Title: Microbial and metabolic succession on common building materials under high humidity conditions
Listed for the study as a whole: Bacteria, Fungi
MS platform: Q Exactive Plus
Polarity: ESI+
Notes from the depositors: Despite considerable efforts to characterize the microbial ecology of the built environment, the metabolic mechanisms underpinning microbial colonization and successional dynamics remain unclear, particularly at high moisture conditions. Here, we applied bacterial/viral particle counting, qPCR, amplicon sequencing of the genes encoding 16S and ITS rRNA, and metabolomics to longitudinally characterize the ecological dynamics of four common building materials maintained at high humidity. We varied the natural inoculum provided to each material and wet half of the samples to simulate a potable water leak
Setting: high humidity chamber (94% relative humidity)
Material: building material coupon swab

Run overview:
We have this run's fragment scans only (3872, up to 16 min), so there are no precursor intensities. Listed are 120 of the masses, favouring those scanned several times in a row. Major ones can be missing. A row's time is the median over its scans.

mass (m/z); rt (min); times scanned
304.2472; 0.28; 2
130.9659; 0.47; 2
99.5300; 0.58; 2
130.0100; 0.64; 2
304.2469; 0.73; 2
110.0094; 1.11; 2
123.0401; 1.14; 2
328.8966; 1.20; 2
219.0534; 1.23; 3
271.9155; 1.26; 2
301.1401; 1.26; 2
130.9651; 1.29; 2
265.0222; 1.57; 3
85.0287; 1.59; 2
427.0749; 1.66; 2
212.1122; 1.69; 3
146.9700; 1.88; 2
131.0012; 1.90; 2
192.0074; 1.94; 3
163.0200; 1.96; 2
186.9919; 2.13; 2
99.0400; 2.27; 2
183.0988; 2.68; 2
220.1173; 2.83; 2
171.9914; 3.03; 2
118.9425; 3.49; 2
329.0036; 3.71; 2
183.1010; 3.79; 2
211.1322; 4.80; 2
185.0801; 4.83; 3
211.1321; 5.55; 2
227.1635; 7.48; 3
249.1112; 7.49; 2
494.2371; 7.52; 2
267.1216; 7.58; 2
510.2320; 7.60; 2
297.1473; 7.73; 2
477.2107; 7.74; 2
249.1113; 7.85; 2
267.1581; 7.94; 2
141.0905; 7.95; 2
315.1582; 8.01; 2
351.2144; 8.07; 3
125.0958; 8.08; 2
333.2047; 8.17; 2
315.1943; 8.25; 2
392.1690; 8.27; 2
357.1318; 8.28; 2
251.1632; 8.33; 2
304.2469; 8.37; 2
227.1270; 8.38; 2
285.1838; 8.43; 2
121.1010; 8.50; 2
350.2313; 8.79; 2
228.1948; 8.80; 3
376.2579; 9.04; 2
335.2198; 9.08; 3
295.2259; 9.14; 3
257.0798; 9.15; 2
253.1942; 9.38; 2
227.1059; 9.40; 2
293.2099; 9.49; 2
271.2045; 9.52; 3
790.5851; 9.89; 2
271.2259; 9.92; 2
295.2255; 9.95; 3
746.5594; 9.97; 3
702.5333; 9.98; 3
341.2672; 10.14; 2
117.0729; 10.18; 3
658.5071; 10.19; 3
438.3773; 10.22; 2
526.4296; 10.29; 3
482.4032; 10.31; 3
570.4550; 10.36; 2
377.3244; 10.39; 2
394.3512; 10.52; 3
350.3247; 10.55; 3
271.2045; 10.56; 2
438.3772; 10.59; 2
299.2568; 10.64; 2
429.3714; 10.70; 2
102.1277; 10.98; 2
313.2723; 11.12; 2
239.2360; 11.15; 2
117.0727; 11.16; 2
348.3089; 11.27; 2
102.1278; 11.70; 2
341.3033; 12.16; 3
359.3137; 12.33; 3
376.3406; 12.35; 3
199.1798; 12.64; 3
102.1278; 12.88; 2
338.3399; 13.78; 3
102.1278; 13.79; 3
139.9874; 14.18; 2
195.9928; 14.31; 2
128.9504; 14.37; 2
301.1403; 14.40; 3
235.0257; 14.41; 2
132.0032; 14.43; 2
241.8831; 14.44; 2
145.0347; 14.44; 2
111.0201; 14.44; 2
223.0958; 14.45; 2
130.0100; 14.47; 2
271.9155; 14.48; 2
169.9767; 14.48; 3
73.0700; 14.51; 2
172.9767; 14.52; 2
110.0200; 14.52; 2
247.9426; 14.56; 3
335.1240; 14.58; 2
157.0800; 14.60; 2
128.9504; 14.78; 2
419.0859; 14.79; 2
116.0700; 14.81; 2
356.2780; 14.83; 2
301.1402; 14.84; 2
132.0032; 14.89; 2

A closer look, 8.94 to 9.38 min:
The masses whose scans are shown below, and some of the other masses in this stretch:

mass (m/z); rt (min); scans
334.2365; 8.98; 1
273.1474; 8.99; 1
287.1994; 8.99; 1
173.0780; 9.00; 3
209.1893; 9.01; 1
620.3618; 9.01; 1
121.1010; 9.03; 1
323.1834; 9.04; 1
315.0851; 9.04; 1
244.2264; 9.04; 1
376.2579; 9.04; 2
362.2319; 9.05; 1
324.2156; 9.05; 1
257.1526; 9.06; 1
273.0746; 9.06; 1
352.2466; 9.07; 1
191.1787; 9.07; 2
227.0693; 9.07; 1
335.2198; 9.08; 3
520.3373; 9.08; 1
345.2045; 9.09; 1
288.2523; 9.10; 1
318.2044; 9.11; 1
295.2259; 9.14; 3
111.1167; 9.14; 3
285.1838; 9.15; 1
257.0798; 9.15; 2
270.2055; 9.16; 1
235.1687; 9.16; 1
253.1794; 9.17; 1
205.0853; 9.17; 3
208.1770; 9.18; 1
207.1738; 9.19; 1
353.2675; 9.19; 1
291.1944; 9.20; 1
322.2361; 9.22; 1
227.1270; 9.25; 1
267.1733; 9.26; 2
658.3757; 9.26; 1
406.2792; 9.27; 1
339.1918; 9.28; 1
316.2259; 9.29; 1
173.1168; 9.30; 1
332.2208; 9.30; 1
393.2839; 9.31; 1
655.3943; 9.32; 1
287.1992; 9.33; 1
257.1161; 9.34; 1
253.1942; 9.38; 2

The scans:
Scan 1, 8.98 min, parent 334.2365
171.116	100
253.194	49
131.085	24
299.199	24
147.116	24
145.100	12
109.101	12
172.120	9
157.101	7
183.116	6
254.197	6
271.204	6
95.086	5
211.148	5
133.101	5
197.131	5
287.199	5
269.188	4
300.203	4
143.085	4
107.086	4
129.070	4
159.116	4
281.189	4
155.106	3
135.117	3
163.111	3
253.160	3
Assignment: C20H32NO3+; most likely C20H28O3 as [M+NH4]+. No structure assigned. (p = 0.98).
Peaks:
95.086 = C7H11+
109.101 = C8H13+
131.085 = C10H11+
133.101 = C10H13+
145.100 = C11H13+
147.116 = C11H15+
157.101 = C12H13+
171.116 = C13H15+
183.116 = C14H15+
253.194 = C19H25+
287.199 = C19H27O2+ loss of CH5NO
299.199 = C20H27O2+ loss of H2O + NH3
Possible structures for C20H28O3 [M+NH4]+ (probability):
CC(C)(O)c1ccc2c(c1)CCC1C(C)(C(=O)O)CCCC21C: 28%
Majusanic acid E, CC(CO)c1ccc2c(c1)CCC1C(C)(C(=O)O)CCCC21C: 4%
something else: 68%

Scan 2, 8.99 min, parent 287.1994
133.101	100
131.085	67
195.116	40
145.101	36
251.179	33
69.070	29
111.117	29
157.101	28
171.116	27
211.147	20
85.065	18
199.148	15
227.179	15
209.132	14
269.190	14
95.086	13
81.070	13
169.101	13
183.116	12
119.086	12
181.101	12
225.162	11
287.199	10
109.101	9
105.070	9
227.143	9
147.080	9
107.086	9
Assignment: C19H27O2+; most likely C19H26O2 as [M+H]+. No structure assigned. (p = 0.76).
Peaks:
69.070 = C5H9+
81.070 = C6H9+
85.065 = C5H9O+
95.086 = C7H11+
105.070 = C8H9+
107.086 = C8H11+
109.101 = C8H13+
111.117 = C8H15+
119.086 = C9H11+
131.085 = C10H11+
133.101 = C10H13+
145.101 = C11H13+
147.080 = C10H11O+
157.101 = C12H13+
169.101 = C13H13+
171.116 = C13H15+
183.116 = C14H15+
199.148 = C15H19+ loss of C4H8O2
209.132 = C16H17+
211.147 = C16H19+ loss of C3H8O2
225.162 = C17H21+ loss of C2H6O2
227.143 = C16H19O+ loss of C3H8O
227.179 = C17H23+ loss of C2H4O2
251.179 = C19H23+ loss of 2 H2O
269.190 = C19H25O+ loss of H2O
287.199 = C19H27O2+ (precursor)

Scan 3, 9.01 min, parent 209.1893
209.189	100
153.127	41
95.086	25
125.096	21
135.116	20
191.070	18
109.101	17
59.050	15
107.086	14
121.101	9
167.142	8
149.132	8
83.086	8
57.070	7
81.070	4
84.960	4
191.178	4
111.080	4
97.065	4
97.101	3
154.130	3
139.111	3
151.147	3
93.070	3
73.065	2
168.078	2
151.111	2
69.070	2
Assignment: The ion is C14H25O+. (p = 1.00).
Peaks:
57.070 = C4H9+
59.050 = C3H7O+
69.070 = C5H9+
73.065 = C4H9O+
81.070 = C6H9+
83.086 = C6H11+
93.070 = C7H9+
95.086 = C7H11+
97.065 = C6H9O+
97.101 = C7H13+
107.086 = C8H11+
109.101 = C8H13+
111.080 = C7H11O+ loss of C7H14
121.101 = C9H13+ loss of C5H12O
125.096 = C8H13O+ loss of C6H12
135.116 = C10H15+ loss of C4H10O
139.111 = C9H15O+ loss of C5H10
149.132 = C11H17+ loss of C3H8O
151.111 = C10H15O+ loss of C4H10
151.147 = C11H19+ loss of C3H6O
153.127 = C10H17O+ loss of C4H8
167.142 = C11H19O+ loss of C3H6
209.189 = C14H25O+ (precursor)

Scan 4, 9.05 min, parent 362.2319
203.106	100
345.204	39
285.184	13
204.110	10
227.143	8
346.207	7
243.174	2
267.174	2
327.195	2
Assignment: C21H32NO4+; most likely C21H28O4 as [M+NH4]+. No structure assigned. (p = 0.99). Class: Prenol lipids.
Peaks:
203.106 = C13H15O2+
227.143 = C16H19O+
285.184 = C19H25O2+ loss of C2H7NO2
345.204 = C21H29O4+ loss of NH3
Possible structures for C21H28O4 [M+NH4]+ (probability):
COC(=O)C1(C)CCCC2(C)c3cc(OC)c(C(C)=O)cc3CCC12: 19%
Methyl 15-hydroxy-7-oxodehydroabietate, COC(=O)C1(C)CCCC2(C)c3ccc(C(C)(C)O)cc3C(=O)CC12: 13%
COC(=O)C1(C)CCCC2(C)c3cc(O)c(C(C)C)cc3C(=O)CC12: 5%
something else: 63%

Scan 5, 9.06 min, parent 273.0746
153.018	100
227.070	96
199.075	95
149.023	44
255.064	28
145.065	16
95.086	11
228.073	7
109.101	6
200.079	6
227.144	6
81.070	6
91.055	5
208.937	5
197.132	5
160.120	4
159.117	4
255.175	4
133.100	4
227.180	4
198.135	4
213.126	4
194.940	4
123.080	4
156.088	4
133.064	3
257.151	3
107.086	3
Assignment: The ion is C15H13O5+. (p = 1.00).
Peaks:
91.055 = C7H7+
145.065 = C10H9O+
149.023 = C8H5O3+
153.018 = C7H5O4+
199.075 = C13H11O2+ loss of C2H2O3
227.070 = C14H11O3+ loss of CH2O2

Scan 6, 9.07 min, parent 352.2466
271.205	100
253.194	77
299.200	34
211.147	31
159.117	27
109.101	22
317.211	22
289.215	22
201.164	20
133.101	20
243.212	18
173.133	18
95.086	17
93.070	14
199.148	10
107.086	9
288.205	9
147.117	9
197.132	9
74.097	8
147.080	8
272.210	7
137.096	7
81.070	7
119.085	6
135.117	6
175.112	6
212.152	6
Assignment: The ion is C20H34NO4+. (p = 1.00).
Peaks:
81.070 = C6H9+
93.070 = C7H9+
95.086 = C7H11+
107.086 = C8H11+
109.101 = C8H13+
119.085 = C9H11+
133.101 = C10H13+
135.117 = C10H15+
137.096 = C9H13O+
147.080 = C10H11O+
147.117 = C11H15+
159.117 = C12H15+
173.133 = C13H17+
175.112 = C12H15O+
201.164 = C15H21+
253.194 = C19H25+
271.205 = C19H27O+
289.215 = C19H29O2+ loss of CH5NO2
299.200 = C20H27O2+ loss of 2 H2O + NH3
317.211 = C20H29O3+ loss of H2O + NH3

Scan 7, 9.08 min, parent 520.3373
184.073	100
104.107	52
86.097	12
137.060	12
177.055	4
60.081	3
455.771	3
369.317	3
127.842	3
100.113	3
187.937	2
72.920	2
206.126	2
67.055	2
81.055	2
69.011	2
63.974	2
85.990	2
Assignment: Level 3: LPC 18:2 | C26H50NO7P | [M+H]+.
Peaks:
86.097 = C5H12N+
104.107 = C5H14NO+
137.060 = C8H9O2+
177.055 = C10H9O3+
184.073 = C5H15NO4P+

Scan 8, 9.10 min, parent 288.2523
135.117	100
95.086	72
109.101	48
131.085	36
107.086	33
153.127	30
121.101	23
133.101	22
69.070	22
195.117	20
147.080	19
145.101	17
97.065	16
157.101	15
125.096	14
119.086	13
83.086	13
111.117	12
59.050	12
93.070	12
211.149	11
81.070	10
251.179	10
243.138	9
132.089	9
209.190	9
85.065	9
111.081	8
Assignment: C16H34NO3+; most likely C16H30O3 as [M+NH4]+. No structure assigned. (p = 0.84).
Peaks:
59.050 = C3H7O+
69.070 = C5H9+
81.070 = C6H9+
83.086 = C6H11+
85.065 = C5H9O+
93.070 = C7H9+
95.086 = C7H11+
97.065 = C6H9O+
107.086 = C8H11+
109.101 = C8H13+
111.081 = C7H11O+
111.117 = C8H15+
119.086 = C9H11+
121.101 = C9H13+
125.096 = C8H13O+
131.085 = C10H11+
133.101 = C10H13+
135.117 = C10H15+
145.101 = C11H13+
153.127 = C10H17O+
209.190 = C14H25O+
Possible structures for C16H30O3 [M+NH4]+ (probability):
7-(2-hydroxyethoxy)-2,4,7,9-tetramethyldec-5-yn-4-ol, CC(C)CC(C)(O)C#CC(C)(CC(C)C)OCCO: 17%
something else: 83%

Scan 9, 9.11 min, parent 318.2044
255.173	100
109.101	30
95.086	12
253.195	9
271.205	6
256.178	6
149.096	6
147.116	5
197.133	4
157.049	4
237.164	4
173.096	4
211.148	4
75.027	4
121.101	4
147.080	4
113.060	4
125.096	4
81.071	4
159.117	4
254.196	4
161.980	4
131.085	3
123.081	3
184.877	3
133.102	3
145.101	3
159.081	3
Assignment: C19H28NO3+; most likely C19H24O3 as [M+NH4]+. No structure assigned. (p = 0.79).
Peaks:
95.086 = C7H11+
109.101 = C8H13+
121.101 = C9H13+
147.116 = C11H15+
149.096 = C10H13O+
173.096 = C12H13O+
197.133 = C15H17+
211.148 = C16H19+
237.164 = C18H21+
255.173 = C18H23O+ loss of CH5NO2
Possible structures for C19H24O3 [M+NH4]+ (probability):
Angustanoic acid G, CC(=O)c1ccc2c(c1)CCC1C(C)(C(=O)O)CCCC21C: 22%
something else: 78%

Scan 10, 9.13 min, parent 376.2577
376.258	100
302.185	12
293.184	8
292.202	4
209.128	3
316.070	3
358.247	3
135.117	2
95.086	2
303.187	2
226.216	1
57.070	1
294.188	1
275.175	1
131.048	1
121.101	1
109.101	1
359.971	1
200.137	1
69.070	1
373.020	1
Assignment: Likely CC(C)(C)C(=O)Nc1cc(NC(=O)C(C)(C)C)cc(NC(=O)C(C)(C)C)c1 (C21H33N3O3, [M+H]+). (p = 0.74).
Peaks:
57.070 = C4H9+
69.070 = C5H9+
95.086 = C7H11+
109.101 = C8H13+
121.101 = C9H13+
131.048 = C9H7O+
135.117 = C10H15+
209.128 = C11H17N2O2+
226.216 = C14H28NO+
275.175 = C16H23N2O2+
292.202 = C16H26N3O2+ loss of C5H8O
293.184 = C16H25N2O3+ loss of C5H9N
302.185 = C17H24N3O2+ loss of C4H10O
358.247 = C21H32N3O2+ loss of H2O
376.258 = C21H34N3O3+ (precursor)
Possible structures for C21H33N3O3 [M+H]+ (probability):
CC(C)(C)C(=O)Nc1cc(NC(=O)C(C)(C)C)cc(NC(=O)C(C)(C)C)c1: 74%
something else: 26%

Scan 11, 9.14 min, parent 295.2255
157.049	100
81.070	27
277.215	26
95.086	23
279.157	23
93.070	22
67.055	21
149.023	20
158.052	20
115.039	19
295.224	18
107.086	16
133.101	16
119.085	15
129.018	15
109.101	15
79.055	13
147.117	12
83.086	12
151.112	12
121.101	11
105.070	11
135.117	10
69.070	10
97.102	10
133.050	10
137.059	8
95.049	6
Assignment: Ion formula probably C18H31O3+. (p = 0.80).
Peaks:
67.055 = C5H7+
69.070 = C5H9+
79.055 = C6H7+
81.070 = C6H9+
83.086 = C6H11+
93.070 = C7H9+
95.049 = C6H7O+
95.086 = C7H11+
97.102 = C7H13+
105.070 = C8H9+
107.086 = C8H11+
109.101 = C8H13+
115.039 = C5H7O3+
119.085 = C9H11+
121.101 = C9H13+
133.101 = C10H13+
135.117 = C10H15+
137.059 = C8H9O2+
147.117 = C11H15+
151.112 = C10H15O+
277.215 = C18H29O2+ loss of H2O
295.224 = C18H31O3+ (precursor)

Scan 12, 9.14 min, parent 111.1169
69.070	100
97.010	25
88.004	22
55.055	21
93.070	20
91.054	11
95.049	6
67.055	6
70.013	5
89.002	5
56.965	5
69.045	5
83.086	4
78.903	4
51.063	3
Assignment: The ion is C8H15+. (p = 1.00).
Peaks:
55.055 = C4H7+ loss of C4H8
67.055 = C5H7+ loss of C3H8
69.070 = C5H9+ loss of C3H6
83.086 = C6H11+ loss of C2H4

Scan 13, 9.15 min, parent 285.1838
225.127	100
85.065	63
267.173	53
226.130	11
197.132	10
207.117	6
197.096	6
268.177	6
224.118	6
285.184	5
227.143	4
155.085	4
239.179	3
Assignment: The ion is C19H25O2+. (p = 1.00).
Peaks:
85.065 = C5H9O+
197.096 = C14H13O+ loss of C5H12O
197.132 = C15H17+ loss of C4H8O2
207.117 = C16H15+
225.127 = C16H17O+ loss of C3H8O
267.173 = C19H23O+ loss of H2O
285.184 = C19H25O2+ (precursor)

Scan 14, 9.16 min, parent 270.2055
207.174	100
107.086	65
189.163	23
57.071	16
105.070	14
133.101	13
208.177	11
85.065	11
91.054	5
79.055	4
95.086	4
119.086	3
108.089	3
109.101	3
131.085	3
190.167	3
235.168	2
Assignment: C15H28NO3+; most likely C15H24O3 as [M+NH4]+. No structure assigned. (p = 0.98).
Peaks:
57.071 = C4H9+
79.055 = C6H7+
85.065 = C5H9O+
91.054 = C7H7+
105.070 = C8H9+
107.086 = C8H11+
133.101 = C10H13+
189.163 = C14H21+
207.174 = C14H23O+ loss of CH5NO2

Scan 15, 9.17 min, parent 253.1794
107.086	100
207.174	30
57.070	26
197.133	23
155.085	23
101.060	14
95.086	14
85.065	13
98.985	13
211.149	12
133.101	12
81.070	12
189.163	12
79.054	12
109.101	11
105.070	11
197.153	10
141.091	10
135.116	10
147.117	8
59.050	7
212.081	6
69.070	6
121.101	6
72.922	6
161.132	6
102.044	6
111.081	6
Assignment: Appears at about the same time as scan 14, and together they fit one molecule, C15H24O3, as [M+NH4]+ there and [M+H]+ here. The ion is then C15H25O3+.
Peaks:
57.070 = C4H9+
59.050 = C3H7O+
69.070 = C5H9+
79.054 = C6H7+
81.070 = C6H9+
85.065 = C5H9O+
95.086 = C7H11+
101.060 = C5H9O2+
105.070 = C8H9+
107.086 = C8H11+
109.101 = C8H13+
111.081 = C7H11O+
121.101 = C9H13+
133.101 = C10H13+
135.116 = C10H15+
141.091 = C8H13O2+
147.117 = C11H15+
155.085 = C12H11+
161.132 = C12H17+ loss of C3H8O3
189.163 = C14H21+ loss of CH2O2 + H2O
197.153 = C12H21O2+ loss of C3H4O
207.174 = C14H23O+ loss of CH2O2

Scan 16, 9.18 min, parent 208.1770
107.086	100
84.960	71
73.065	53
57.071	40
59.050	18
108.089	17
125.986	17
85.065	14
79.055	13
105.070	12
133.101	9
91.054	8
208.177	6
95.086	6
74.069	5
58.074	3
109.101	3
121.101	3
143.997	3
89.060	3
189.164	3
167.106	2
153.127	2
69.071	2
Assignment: The ion is C14H23O+. What was isolated is the M+1 isotope of that ion. (p = 0.98)

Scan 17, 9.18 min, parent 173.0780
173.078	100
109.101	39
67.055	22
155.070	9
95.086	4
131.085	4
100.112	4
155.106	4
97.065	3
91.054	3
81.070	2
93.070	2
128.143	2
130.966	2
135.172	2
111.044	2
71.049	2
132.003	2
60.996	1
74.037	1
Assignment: Ion formula probably C6H14NaO4+.

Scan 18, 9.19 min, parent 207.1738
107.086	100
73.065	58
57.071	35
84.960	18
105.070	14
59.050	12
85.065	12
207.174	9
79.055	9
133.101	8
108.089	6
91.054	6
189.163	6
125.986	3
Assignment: The ion is C14H23O+. (p = 1.00).
Peaks:
57.071 = C4H9+
59.050 = C3H7O+
73.065 = C4H9O+
79.055 = C6H7+
85.065 = C5H9O+
91.054 = C7H7+
105.070 = C8H9+
107.086 = C8H11+
133.101 = C10H13+ loss of C4H10O
189.163 = C14H21+ loss of H2O
207.174 = C14H23O+ (precursor)

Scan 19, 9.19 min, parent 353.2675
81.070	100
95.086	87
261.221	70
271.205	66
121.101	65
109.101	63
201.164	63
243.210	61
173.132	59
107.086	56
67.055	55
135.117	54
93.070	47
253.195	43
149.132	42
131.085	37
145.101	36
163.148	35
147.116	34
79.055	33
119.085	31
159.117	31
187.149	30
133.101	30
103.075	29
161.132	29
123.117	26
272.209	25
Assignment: Likely the lipid MG 18:3 (C21H36O4, [M+H]+). (p = 0.76).
Peaks:
67.055 = C5H7+
79.055 = C6H7+
81.070 = C6H9+
93.070 = C7H9+
95.086 = C7H11+
103.075 = C5H11O2+
107.086 = C8H11+
109.101 = C8H13+
119.085 = C9H11+
121.101 = C9H13+
123.117 = C9H15+
131.085 = C10H11+
133.101 = C10H13+
135.117 = C10H15+
145.101 = C11H13+
147.116 = C11H15+
149.132 = C11H17+
159.117 = C12H15+
161.132 = C12H17+
163.148 = C12H19+
173.132 = C13H17+
187.149 = C14H19+
243.210 = C18H27+
253.195 = C19H25+
261.221 = C18H29O+ loss of C3H8O3
271.205 = C19H27O+

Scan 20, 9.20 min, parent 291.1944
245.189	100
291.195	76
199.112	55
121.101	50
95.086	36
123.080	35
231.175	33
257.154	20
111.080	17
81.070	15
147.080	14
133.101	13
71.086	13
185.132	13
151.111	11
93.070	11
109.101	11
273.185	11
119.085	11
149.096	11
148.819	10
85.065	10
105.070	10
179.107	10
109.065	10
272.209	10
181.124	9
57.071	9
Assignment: The ion is C18H27O3+. (p = 1.00).
Peaks:
57.071 = C4H9+
71.086 = C5H11+
81.070 = C6H9+
85.065 = C5H9O+
93.070 = C7H9+
95.086 = C7H11+
105.070 = C8H9+
109.065 = C7H9O+
109.101 = C8H13+
111.080 = C7H11O+
119.085 = C9H11+
121.101 = C9H13+
123.080 = C8H11O+
133.101 = C10H13+
147.080 = C10H11O+
149.096 = C10H13O+
151.111 = C10H15O+
179.107 = C11H15O2+
185.132 = C14H17+
231.175 = C16H23O+ loss of C2H4O2
245.189 = C17H25O+ loss of CH2O2
257.154 = C17H21O2+
273.185 = C18H25O2+ loss of H2O
291.195 = C18H27O3+ (precursor)

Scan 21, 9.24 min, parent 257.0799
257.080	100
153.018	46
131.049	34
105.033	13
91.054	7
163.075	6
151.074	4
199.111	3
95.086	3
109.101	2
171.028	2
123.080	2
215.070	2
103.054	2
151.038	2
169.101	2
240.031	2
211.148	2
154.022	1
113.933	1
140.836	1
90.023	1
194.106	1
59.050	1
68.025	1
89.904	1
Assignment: [M+H]+ of C15H12O4. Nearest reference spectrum Pinocembrin, O=C1CC(c2ccccc2)Oc2cc(O)cc(O)c21; the fit is partial, so an isomer is as likely.
Peaks:
103.054 = C8H7+
131.049 = C9H7O+
151.038 = C8H7O3+
153.018 = C7H5O4+
215.070 = C13H11O3+ loss of C2H2O
257.080 = C15H13O4+ (precursor)

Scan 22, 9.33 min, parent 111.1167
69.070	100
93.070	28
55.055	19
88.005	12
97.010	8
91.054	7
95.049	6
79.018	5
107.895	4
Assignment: The ion is C8H15+. (p = 1.00).
Peaks:
55.055 = C4H7+ loss of C4H8
69.070 = C5H9+ loss of C3H6

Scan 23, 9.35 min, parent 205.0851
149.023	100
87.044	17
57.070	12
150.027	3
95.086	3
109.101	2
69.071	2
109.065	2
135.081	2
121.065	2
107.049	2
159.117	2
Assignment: The ion is C12H13O3+. (p = 1.00).
Peaks:
57.070 = C4H9+
87.044 = C4H7O2+
149.023 = C8H5O3+ loss of C4H8

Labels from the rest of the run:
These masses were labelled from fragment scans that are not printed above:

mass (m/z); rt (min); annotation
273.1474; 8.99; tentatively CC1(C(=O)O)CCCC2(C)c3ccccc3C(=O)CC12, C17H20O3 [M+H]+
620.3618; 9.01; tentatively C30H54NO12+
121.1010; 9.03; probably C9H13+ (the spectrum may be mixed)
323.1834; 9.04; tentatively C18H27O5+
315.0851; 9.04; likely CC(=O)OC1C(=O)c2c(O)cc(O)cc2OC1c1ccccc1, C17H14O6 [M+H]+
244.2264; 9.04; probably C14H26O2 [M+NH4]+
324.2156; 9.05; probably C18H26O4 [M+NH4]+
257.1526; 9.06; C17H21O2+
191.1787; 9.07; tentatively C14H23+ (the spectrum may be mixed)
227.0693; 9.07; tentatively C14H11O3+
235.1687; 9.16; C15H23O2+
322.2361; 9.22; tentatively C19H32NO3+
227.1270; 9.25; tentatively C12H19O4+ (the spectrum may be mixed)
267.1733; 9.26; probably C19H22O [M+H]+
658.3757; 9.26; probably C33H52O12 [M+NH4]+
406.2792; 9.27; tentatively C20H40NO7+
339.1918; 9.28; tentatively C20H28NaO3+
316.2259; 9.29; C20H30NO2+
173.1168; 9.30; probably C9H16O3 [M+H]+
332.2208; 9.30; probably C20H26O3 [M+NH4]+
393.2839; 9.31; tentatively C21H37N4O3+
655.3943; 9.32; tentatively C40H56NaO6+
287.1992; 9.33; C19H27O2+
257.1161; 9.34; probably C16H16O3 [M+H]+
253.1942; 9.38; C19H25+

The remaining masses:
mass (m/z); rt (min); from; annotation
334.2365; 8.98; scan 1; probably C20H28O3 [M+NH4]+
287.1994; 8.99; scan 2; probably C19H26O2 [M+H]+
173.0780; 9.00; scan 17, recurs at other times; tentatively C6H14NaO4+ (perhaps background, or a peak's tail)
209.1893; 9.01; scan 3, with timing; probably [M+H-H2O]+ of the molecule that gives 244.2264 (C14H26O2)
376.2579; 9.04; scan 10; likely CC(C)(C)C(=O)Nc1cc(NC(=O)C(C)(C)C)cc(NC(=O)C(C)(C)C)c1, C21H33N3O3 [M+H]+, usually a lab contaminant
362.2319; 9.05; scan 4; probably C21H28O4 [M+NH4]+
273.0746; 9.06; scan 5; C15H13O5+
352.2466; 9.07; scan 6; C20H34NO4+
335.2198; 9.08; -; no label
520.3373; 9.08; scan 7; LPC 18:2, C26H50NO7P [M+H]+
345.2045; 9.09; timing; probably [M+H]+ of the molecule that gives 362.2319 (C21H28O4)
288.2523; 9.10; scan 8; probably C16H30O3 [M+NH4]+
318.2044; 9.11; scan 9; probably C19H24O3 [M+NH4]+
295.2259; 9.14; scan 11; tentatively C18H31O3+
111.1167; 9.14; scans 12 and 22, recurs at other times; C8H15+ (perhaps background, or a peak's tail)
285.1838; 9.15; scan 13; C19H25O2+
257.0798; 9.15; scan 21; tentatively Pinocembrin or an isomer, C15H12O4 [M+H]+
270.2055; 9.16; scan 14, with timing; probably [M+NH4]+ of the molecule that gives 253.1794 (C15H24O3)
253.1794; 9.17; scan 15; probably C15H24O3 [M+H]+
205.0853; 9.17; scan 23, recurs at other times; C12H13O3+ (perhaps background, or a peak's tail)
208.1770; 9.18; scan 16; perhaps an isotope peak of C14H23O+
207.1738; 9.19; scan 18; C14H23O+
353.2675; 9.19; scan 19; likely MG 18:3, C21H36O4 [M+H]+
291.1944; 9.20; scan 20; C18H27O3+

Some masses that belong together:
- At 9.04 min, 2 masses probably come from one molecule, C14H26O2: 244.2264 [M+NH4]+ and 209.1893 [M+H-H2O]+.
- At 9.05 min, 2 masses probably come from one molecule, C21H28O4: 362.2319 [M+NH4]+ and 345.2045 [M+H]+.
- At 9.17 min, 2 masses probably come from one molecule, C15H24O3: 253.1794 [M+H]+ and 270.2055 [M+NH4]+.